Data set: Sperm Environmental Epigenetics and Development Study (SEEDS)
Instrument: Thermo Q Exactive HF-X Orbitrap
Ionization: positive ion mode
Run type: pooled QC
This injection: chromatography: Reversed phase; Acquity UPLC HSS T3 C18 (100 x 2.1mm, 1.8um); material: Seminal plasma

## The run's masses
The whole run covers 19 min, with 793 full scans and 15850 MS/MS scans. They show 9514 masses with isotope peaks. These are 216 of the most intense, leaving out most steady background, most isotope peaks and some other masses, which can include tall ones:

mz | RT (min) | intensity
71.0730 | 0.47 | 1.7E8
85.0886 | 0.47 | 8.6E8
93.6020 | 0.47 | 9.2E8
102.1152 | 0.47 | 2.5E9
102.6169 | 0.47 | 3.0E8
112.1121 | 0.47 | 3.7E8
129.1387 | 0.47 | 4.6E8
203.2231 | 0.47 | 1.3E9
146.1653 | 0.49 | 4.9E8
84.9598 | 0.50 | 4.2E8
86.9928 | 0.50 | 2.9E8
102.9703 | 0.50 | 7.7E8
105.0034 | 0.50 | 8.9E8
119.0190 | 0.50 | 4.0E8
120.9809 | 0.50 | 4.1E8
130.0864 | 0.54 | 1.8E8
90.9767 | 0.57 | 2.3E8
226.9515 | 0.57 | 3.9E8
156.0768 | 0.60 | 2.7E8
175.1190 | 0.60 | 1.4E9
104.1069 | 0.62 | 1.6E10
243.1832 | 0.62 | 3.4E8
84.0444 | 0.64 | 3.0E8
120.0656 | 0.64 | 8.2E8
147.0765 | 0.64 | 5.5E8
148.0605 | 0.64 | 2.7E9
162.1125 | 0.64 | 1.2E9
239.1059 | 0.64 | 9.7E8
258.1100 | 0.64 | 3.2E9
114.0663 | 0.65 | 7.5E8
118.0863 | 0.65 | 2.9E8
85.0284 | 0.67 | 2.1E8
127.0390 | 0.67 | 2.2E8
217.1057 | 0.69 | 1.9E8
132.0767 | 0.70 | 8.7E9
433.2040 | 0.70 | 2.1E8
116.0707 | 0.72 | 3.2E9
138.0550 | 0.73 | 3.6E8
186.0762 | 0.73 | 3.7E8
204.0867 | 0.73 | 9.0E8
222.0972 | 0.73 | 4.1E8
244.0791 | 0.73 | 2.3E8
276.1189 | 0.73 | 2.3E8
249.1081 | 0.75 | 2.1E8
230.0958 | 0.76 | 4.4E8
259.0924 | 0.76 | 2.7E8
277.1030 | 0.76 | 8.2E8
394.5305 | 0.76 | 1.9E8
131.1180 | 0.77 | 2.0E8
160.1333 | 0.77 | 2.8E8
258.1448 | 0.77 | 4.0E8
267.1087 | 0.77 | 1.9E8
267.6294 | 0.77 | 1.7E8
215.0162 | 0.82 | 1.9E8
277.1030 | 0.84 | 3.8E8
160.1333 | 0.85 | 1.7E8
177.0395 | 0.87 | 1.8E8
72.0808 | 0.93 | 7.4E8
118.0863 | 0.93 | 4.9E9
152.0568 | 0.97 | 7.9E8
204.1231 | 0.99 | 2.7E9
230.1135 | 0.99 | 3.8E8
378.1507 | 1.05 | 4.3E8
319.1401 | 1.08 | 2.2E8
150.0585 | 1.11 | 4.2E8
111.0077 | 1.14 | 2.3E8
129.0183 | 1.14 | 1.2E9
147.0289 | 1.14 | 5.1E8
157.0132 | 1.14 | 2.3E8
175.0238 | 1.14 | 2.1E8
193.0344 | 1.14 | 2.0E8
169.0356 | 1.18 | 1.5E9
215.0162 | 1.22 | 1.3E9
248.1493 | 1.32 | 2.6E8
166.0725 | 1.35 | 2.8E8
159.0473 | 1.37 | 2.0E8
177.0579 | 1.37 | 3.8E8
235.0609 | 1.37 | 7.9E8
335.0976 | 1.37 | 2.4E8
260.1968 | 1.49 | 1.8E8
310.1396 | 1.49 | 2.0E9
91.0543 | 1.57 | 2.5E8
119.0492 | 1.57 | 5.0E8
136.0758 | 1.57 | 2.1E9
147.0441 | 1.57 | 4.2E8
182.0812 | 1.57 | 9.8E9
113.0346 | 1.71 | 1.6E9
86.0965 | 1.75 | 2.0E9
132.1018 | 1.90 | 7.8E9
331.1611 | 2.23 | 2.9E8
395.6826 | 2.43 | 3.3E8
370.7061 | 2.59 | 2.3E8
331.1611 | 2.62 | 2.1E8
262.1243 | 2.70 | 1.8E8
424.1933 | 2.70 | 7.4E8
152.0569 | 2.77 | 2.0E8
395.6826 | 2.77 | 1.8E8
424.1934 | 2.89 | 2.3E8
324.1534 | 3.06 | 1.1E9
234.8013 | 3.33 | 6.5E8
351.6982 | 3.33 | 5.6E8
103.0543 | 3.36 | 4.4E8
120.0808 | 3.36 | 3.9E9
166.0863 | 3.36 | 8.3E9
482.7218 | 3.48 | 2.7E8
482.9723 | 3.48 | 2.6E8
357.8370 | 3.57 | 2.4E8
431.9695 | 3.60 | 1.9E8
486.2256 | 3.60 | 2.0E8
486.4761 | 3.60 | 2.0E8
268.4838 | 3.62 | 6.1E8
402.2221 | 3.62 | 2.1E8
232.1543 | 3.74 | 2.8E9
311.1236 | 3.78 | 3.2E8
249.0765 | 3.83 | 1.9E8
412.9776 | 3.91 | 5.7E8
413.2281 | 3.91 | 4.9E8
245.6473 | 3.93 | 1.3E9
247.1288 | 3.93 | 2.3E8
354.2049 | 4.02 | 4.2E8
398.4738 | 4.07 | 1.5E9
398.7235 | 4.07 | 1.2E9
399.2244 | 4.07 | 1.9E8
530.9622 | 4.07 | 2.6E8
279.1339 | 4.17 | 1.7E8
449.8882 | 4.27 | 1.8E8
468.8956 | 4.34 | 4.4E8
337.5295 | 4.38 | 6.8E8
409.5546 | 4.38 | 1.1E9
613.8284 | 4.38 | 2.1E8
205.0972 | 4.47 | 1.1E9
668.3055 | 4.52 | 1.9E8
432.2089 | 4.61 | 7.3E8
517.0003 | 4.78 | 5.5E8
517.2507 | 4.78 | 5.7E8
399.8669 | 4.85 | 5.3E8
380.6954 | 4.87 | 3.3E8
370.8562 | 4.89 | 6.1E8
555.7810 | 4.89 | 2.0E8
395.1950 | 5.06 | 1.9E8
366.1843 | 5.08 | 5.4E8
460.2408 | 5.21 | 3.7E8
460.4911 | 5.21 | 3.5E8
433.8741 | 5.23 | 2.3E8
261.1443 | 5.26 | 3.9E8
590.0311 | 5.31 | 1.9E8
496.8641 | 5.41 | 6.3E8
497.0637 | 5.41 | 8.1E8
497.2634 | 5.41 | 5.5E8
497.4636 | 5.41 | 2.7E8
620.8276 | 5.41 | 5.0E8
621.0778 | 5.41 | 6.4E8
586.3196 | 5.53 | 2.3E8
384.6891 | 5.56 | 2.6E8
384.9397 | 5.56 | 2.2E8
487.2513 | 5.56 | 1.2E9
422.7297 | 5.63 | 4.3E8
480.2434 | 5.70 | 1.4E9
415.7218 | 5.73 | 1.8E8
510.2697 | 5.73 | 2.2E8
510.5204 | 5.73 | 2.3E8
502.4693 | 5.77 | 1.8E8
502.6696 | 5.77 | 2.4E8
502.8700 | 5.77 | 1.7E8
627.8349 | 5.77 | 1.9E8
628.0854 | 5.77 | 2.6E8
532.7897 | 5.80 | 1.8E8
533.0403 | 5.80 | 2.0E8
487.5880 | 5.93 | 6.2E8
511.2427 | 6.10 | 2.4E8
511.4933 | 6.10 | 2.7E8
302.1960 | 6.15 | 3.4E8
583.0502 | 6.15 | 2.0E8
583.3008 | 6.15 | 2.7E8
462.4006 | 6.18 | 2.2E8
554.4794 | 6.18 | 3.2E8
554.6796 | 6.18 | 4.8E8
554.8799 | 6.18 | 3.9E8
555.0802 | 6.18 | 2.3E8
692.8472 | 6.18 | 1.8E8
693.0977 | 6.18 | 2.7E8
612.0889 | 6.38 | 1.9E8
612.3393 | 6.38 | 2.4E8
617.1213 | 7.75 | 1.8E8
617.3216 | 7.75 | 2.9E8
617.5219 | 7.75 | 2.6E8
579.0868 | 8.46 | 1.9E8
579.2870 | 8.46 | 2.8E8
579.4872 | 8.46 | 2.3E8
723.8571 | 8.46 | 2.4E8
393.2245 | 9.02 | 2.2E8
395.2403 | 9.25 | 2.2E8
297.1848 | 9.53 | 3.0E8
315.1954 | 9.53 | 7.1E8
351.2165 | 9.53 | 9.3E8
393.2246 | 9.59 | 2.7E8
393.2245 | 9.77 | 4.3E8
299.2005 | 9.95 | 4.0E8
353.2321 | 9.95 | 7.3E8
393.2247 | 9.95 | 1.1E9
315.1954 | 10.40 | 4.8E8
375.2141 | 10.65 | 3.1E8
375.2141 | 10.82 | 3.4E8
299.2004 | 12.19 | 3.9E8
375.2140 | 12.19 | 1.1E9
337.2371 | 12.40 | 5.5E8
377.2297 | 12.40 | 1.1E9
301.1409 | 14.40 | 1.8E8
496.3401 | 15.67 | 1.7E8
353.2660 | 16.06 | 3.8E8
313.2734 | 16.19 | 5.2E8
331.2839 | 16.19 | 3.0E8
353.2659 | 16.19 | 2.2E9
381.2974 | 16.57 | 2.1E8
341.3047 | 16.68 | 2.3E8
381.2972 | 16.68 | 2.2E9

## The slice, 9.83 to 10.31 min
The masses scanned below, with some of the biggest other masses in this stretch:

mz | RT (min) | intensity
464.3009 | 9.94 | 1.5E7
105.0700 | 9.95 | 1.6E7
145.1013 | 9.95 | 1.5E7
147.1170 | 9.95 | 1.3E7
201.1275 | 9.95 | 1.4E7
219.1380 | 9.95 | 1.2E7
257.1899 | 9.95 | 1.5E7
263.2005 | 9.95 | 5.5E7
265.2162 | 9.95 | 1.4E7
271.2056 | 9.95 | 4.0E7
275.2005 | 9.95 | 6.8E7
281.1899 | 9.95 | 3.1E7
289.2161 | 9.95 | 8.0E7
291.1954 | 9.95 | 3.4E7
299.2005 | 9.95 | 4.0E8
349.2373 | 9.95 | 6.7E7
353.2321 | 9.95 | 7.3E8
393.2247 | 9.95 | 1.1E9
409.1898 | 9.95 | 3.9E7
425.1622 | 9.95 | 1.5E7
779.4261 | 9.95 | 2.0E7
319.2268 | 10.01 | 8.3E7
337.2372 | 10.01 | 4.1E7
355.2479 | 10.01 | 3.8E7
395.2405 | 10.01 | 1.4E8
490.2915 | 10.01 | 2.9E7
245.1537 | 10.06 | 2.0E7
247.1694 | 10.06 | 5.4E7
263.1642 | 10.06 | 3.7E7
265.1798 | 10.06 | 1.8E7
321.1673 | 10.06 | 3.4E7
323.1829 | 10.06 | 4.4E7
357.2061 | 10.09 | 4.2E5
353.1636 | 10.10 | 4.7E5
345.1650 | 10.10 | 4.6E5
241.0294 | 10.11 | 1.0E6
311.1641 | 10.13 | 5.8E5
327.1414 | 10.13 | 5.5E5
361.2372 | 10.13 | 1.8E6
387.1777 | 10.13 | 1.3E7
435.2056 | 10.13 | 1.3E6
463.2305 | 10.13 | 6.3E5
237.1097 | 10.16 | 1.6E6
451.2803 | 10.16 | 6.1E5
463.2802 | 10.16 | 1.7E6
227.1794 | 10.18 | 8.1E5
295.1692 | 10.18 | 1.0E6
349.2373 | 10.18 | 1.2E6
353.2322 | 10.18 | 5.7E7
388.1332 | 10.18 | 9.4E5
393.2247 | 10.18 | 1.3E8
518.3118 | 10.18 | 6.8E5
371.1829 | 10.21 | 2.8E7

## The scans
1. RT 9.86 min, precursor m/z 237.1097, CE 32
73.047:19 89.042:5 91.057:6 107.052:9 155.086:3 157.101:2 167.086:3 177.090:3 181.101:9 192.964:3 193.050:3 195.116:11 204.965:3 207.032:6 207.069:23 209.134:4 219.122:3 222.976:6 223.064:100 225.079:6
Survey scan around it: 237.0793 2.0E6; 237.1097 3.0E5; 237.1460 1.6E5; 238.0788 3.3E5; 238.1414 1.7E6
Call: Likely siloxane background ion. (p = 0.95) The spectrum may be mixed.

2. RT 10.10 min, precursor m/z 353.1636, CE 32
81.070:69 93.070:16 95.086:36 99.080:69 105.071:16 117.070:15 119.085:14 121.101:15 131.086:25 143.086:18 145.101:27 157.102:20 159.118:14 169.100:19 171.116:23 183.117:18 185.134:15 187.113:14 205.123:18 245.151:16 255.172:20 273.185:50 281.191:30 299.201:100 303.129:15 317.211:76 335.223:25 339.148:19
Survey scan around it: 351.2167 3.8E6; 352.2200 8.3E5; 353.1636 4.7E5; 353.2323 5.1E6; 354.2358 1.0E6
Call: Small ions: 157.102 C12H13+, 145.101 C11H13+, 131.086 C10H11+, 121.101 C9H13+, 119.085 C9H11+, 117.070 C9H9+, 99.080 C6H11O+, 95.086 C7H11+, 93.070 C7H9+, 81.070 C6H9+. The spectrum may be mixed.

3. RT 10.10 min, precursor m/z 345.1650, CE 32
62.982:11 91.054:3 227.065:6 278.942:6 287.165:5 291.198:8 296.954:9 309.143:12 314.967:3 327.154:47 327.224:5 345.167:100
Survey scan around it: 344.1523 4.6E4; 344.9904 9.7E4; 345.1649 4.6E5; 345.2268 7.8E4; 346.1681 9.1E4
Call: Mass differences fit H2O to 327.154, 2 H2O to 309.143. Small ions: 91.054 C7H7+.

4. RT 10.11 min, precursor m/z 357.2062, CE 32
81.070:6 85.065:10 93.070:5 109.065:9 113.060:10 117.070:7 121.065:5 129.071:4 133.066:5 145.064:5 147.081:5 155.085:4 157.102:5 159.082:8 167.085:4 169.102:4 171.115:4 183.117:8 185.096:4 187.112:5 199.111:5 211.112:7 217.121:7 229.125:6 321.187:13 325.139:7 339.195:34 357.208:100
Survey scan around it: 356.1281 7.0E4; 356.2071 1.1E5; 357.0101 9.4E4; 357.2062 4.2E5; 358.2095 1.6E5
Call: The ion is C22H29O4+. (p = 0.91).
Peak assignments: 357.208 C22H29O4+ (precursor); 339.195 C22H27O3+ loss of H2O; 211.112 C15H15O+; 187.112 C13H15O+; 185.096 C13H13O+; 183.117 C14H15+; 169.102 C13H13+; 167.085 C13H11+; 159.082 C11H11O+; 155.085 C12H11+; 147.081 C10H11O+; 129.071 C10H9+; 121.065 C8H9O+; 117.070 C9H9+; 113.060 C6H9O2+; 109.065 C7H9O+; 93.070 C7H9+; 85.065 C5H9O+; 81.070 C6H9+

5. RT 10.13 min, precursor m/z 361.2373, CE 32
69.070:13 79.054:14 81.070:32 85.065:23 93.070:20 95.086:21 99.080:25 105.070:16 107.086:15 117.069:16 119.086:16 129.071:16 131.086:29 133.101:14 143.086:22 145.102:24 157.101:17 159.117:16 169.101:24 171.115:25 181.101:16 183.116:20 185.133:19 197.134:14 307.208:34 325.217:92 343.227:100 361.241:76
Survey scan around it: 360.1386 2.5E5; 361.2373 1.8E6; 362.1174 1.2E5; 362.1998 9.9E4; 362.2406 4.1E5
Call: Mass differences fit H2O to 343.227, 2 H2O to 325.217. Small ions: 169.101 C13H13+, 159.117 C12H15+, 145.102 C11H13+, 143.086 C11H11+, 133.101 C10H13+, 131.086 C10H11+, 119.086 C9H11+, 107.086 C8H11+, 105.070 C8H9+, 99.080 C6H11O+, 95.086 C7H11+, 93.070 C7H9+, 85.065 C5H9O+, 81.070 C6H9+, 79.054 C6H7+, 69.070 C5H9+.

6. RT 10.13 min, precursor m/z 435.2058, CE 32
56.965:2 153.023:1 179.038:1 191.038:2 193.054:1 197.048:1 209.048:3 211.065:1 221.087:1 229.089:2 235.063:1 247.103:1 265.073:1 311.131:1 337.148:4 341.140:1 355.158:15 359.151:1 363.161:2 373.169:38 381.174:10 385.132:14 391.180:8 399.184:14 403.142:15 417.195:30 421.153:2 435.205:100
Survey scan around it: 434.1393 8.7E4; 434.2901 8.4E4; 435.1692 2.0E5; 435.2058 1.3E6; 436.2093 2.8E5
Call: Mass differences fit H2O to 417.195, 2 H2O to 399.184, 3 H2O to 381.174.

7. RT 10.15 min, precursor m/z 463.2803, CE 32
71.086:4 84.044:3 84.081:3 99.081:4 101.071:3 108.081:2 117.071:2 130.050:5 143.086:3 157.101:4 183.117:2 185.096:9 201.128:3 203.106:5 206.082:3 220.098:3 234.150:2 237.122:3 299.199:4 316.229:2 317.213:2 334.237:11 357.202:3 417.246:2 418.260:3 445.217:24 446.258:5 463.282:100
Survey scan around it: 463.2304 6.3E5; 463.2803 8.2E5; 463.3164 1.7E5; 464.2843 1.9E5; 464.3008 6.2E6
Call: Best ion formula, uncertain: C25H39N2O6+. Another ion of the same compound would help confirm this. (p = 0.89).
Peak assignments: 463.282 C25H39N2O6+ (precursor); 418.260 C24H36NO5+ loss of CH3NO; 357.202 C17H29N2O6+; 334.237 C20H32NO3+; 234.150 C14H20NO2+; 220.098 C12H14NO3+; 206.082 C11H12NO3+; 203.106 C13H15O2+; 201.128 C14H17O+; 185.096 C13H13O+; 183.117 C14H15+; 157.101 C12H13+; 143.086 C11H11+; 130.050 C5H8NO3+; 117.071 C9H9+; 108.081 C7H10N+; 101.071 C4H9N2O+; 99.081 C6H11O+; 84.081 C5H10N+; 84.044 C4H6NO+; 71.086 C5H11+

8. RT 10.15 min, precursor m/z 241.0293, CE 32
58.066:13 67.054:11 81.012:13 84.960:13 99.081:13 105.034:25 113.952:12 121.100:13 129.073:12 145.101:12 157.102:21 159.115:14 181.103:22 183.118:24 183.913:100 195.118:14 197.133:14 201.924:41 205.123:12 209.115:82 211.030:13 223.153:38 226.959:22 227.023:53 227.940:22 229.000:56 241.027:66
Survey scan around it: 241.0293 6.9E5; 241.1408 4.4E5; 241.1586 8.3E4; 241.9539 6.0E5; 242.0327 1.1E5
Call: The ion is C12H10NaO2S+. Another ion of the same compound would help confirm this. The spectrum may be mixed.

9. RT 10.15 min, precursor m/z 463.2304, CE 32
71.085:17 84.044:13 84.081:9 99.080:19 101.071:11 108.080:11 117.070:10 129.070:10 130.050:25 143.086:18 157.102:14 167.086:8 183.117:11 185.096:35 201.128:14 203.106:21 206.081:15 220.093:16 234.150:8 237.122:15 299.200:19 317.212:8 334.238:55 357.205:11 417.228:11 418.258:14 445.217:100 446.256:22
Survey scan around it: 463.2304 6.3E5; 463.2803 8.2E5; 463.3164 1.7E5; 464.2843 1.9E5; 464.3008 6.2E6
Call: Likely formula C23H36O8 ([M+Na]+, ion C23H36NaO8+). The spectrum may be mixed.

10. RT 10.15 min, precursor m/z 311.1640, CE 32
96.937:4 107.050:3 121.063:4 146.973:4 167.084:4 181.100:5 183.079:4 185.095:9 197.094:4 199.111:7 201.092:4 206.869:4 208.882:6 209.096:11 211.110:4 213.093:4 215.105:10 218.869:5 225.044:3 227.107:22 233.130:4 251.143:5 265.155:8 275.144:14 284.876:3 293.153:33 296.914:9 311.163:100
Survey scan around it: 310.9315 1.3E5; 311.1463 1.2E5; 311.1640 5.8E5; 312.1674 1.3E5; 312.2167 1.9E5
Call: The ion is C20H23O3+. Another ion of the same compound would help confirm this.

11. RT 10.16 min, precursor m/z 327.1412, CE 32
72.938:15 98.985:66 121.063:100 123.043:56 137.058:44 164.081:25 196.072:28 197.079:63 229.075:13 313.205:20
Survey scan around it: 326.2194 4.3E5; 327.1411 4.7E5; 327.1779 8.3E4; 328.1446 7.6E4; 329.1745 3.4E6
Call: Tentative formulas, best first: C14H24NaO7+ 0.54. The first would be C14H24O7 as [M+Na]+. If C14H24NaO7+: fragments: 197.079 C8H14NaO4+, 137.058 C6H10NaO2+, 123.043 C5H8NaO2+, 121.063 C6H10NaO+.

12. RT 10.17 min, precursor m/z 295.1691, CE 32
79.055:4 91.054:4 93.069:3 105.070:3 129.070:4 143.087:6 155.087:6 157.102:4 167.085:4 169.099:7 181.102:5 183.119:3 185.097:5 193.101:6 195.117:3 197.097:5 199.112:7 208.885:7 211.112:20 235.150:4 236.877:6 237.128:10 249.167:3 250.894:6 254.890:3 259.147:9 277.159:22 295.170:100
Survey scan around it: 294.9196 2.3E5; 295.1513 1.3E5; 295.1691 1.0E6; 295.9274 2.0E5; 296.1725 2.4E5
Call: The ion is C20H23O2+. (p = 0.99).
Peak assignments: 295.170 C20H23O2+ (precursor); 277.159 C20H21O+ loss of H2O; 237.128 C17H17O+ loss of C3H6O; 211.112 C15H15O+ loss of C5H8O; 199.112 C14H15O+ loss of C6H8O; 197.097 C14H13O+ loss of C6H10O; 195.117 C15H15+; 193.101 C15H13+; 185.097 C13H13O+; 181.102 C14H13+; 167.085 C13H11+; 157.102 C12H13+; 155.087 C12H11+; 143.087 C11H11+; 129.070 C10H9+; 105.070 C8H9+; 93.069 C7H9+; 91.054 C7H7+; 79.055 C6H7+

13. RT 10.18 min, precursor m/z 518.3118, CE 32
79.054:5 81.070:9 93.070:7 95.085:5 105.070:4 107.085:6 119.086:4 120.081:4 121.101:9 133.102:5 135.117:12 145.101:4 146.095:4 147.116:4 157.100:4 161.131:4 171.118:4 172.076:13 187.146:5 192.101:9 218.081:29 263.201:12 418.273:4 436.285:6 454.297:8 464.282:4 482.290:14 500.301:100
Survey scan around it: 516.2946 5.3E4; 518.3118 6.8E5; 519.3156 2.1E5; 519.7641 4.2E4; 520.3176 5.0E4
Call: Likely formula C29H43NO7 ([M+H]+, ion C29H44NO7+). (p = 0.85).
Peak assignments: 500.301 C29H42NO6+ loss of H2O; 482.290 C29H40NO5+ loss of 2 H2O; 454.297 C28H40NO4+ loss of CH2O2 + H2O; 436.285 C28H38NO3+; 418.273 C28H36NO2+; 263.201 C17H27O2+; 218.081 C12H12NO3+; 192.101 C11H14NO2+; 172.076 C11H10NO+; 147.116 C11H15+; 145.101 C11H13+; 135.117 C10H15+; 121.101 C9H13+; 119.086 C9H11+; 107.085 C8H11+; 95.085 C7H11+; 93.070 C7H9+; 81.070 C6H9+; 79.054 C6H7+

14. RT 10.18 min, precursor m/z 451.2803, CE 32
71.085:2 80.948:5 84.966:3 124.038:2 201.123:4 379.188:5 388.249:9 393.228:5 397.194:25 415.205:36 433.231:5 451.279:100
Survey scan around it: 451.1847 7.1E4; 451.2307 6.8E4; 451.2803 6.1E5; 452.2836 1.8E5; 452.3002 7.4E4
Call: The ion is C24H39N2O6+. This scan alone may not settle the call.

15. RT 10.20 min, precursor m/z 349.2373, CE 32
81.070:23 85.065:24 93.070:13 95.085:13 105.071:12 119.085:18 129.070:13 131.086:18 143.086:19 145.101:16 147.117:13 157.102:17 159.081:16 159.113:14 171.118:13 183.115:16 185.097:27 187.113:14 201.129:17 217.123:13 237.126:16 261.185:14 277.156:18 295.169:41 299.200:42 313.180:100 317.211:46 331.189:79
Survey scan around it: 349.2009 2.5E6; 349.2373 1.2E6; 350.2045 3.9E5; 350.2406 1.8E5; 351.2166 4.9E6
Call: Best ion formula, uncertain: C21H33O4+. (p = 0.63) The spectrum may be mixed.
Peak assignments: 317.211 C20H29O3+ loss of CH4O; 299.200 C20H27O2+; 261.185 C17H25O2+ loss of C4H8O2; 217.123 C14H17O2+; 201.129 C14H17O+; 187.113 C13H15O+; 185.097 C13H13O+; 159.081 C11H11O+; 157.102 C12H13+; 147.117 C11H15+; 145.101 C11H13+; 143.086 C11H11+; 131.086 C10H11+; 129.070 C10H9+; 119.085 C9H11+; 105.071 C8H9+; 95.085 C7H11+; 93.070 C7H9+; 85.065 C5H9O+; 81.070 C6H9+

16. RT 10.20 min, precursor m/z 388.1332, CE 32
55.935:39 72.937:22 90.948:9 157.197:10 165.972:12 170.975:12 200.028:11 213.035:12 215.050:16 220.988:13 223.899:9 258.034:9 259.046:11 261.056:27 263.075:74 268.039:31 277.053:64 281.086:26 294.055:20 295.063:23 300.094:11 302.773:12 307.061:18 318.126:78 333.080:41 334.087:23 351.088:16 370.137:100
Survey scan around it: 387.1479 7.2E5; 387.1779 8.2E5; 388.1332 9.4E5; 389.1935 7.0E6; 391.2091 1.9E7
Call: Reads as iron adduct ion (FeC17H31NO3Cl+). (p = 0.56)

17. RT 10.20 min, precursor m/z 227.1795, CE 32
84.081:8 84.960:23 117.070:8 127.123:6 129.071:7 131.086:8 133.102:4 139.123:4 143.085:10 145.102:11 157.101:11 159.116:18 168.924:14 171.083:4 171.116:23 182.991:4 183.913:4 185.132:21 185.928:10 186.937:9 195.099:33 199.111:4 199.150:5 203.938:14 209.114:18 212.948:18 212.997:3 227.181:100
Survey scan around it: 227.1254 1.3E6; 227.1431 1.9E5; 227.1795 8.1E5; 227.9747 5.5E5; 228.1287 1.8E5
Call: Mass differences fit C3H6 to 185.132, C4H8 to 171.116, C5H8 to 159.116. Small ions: 157.101 C12H13+, 145.102 C11H13+, 143.085 C11H11+, 117.070 C9H9+. The spectrum may be mixed.

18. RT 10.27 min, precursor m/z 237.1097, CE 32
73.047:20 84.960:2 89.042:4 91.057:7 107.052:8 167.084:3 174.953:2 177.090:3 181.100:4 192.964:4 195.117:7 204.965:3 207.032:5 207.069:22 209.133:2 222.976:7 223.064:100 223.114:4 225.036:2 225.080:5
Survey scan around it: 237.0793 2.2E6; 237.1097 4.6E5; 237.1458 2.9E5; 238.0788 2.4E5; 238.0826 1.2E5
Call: Likely siloxane background ion. (p = 0.95) The spectrum may be mixed.

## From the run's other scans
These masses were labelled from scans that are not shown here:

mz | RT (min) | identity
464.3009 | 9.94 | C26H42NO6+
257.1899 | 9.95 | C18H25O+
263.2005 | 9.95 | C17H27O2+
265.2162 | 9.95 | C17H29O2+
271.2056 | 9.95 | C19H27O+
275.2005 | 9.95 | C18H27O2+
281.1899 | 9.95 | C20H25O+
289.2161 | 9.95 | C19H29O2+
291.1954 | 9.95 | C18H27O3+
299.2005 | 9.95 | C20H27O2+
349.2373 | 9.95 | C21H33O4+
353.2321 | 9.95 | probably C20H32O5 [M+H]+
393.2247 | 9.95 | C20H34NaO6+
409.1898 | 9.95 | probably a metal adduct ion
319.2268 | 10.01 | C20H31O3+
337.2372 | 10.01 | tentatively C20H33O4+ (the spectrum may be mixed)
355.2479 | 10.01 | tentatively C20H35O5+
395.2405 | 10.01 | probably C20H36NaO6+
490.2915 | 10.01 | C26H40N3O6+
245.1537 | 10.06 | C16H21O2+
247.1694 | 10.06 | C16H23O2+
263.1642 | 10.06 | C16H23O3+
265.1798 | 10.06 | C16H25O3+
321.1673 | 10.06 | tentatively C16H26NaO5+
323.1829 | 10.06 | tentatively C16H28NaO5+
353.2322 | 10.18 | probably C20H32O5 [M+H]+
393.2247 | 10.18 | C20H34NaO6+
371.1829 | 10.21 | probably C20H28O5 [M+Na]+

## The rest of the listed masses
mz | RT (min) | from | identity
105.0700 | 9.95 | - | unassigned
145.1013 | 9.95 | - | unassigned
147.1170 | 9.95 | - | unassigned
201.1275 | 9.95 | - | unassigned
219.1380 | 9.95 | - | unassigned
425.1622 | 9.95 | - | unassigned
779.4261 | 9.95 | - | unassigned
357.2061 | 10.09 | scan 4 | C22H29O4+
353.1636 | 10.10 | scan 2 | unassigned
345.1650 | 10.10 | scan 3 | unassigned
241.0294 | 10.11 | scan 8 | probably C12H10NaO2S+ (the spectrum may be mixed)
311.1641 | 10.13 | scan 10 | probably C20H23O3+
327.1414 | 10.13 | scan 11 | unassigned
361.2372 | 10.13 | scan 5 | unassigned
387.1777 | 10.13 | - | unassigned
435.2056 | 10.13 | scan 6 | unassigned
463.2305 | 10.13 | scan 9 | probably C23H36O8 [M+Na]+ (the spectrum may be mixed)
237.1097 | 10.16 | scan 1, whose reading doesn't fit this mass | unassigned
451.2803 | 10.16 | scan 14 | probably C24H39N2O6+
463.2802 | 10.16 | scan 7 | tentatively C25H39N2O6+
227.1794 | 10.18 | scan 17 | unassigned
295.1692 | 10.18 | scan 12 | C20H23O2+
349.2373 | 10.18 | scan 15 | tentatively C21H33O4+ (the spectrum may be mixed)
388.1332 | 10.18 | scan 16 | probably an iron adduct ion
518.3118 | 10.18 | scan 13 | probably C29H43NO7 [M+H]+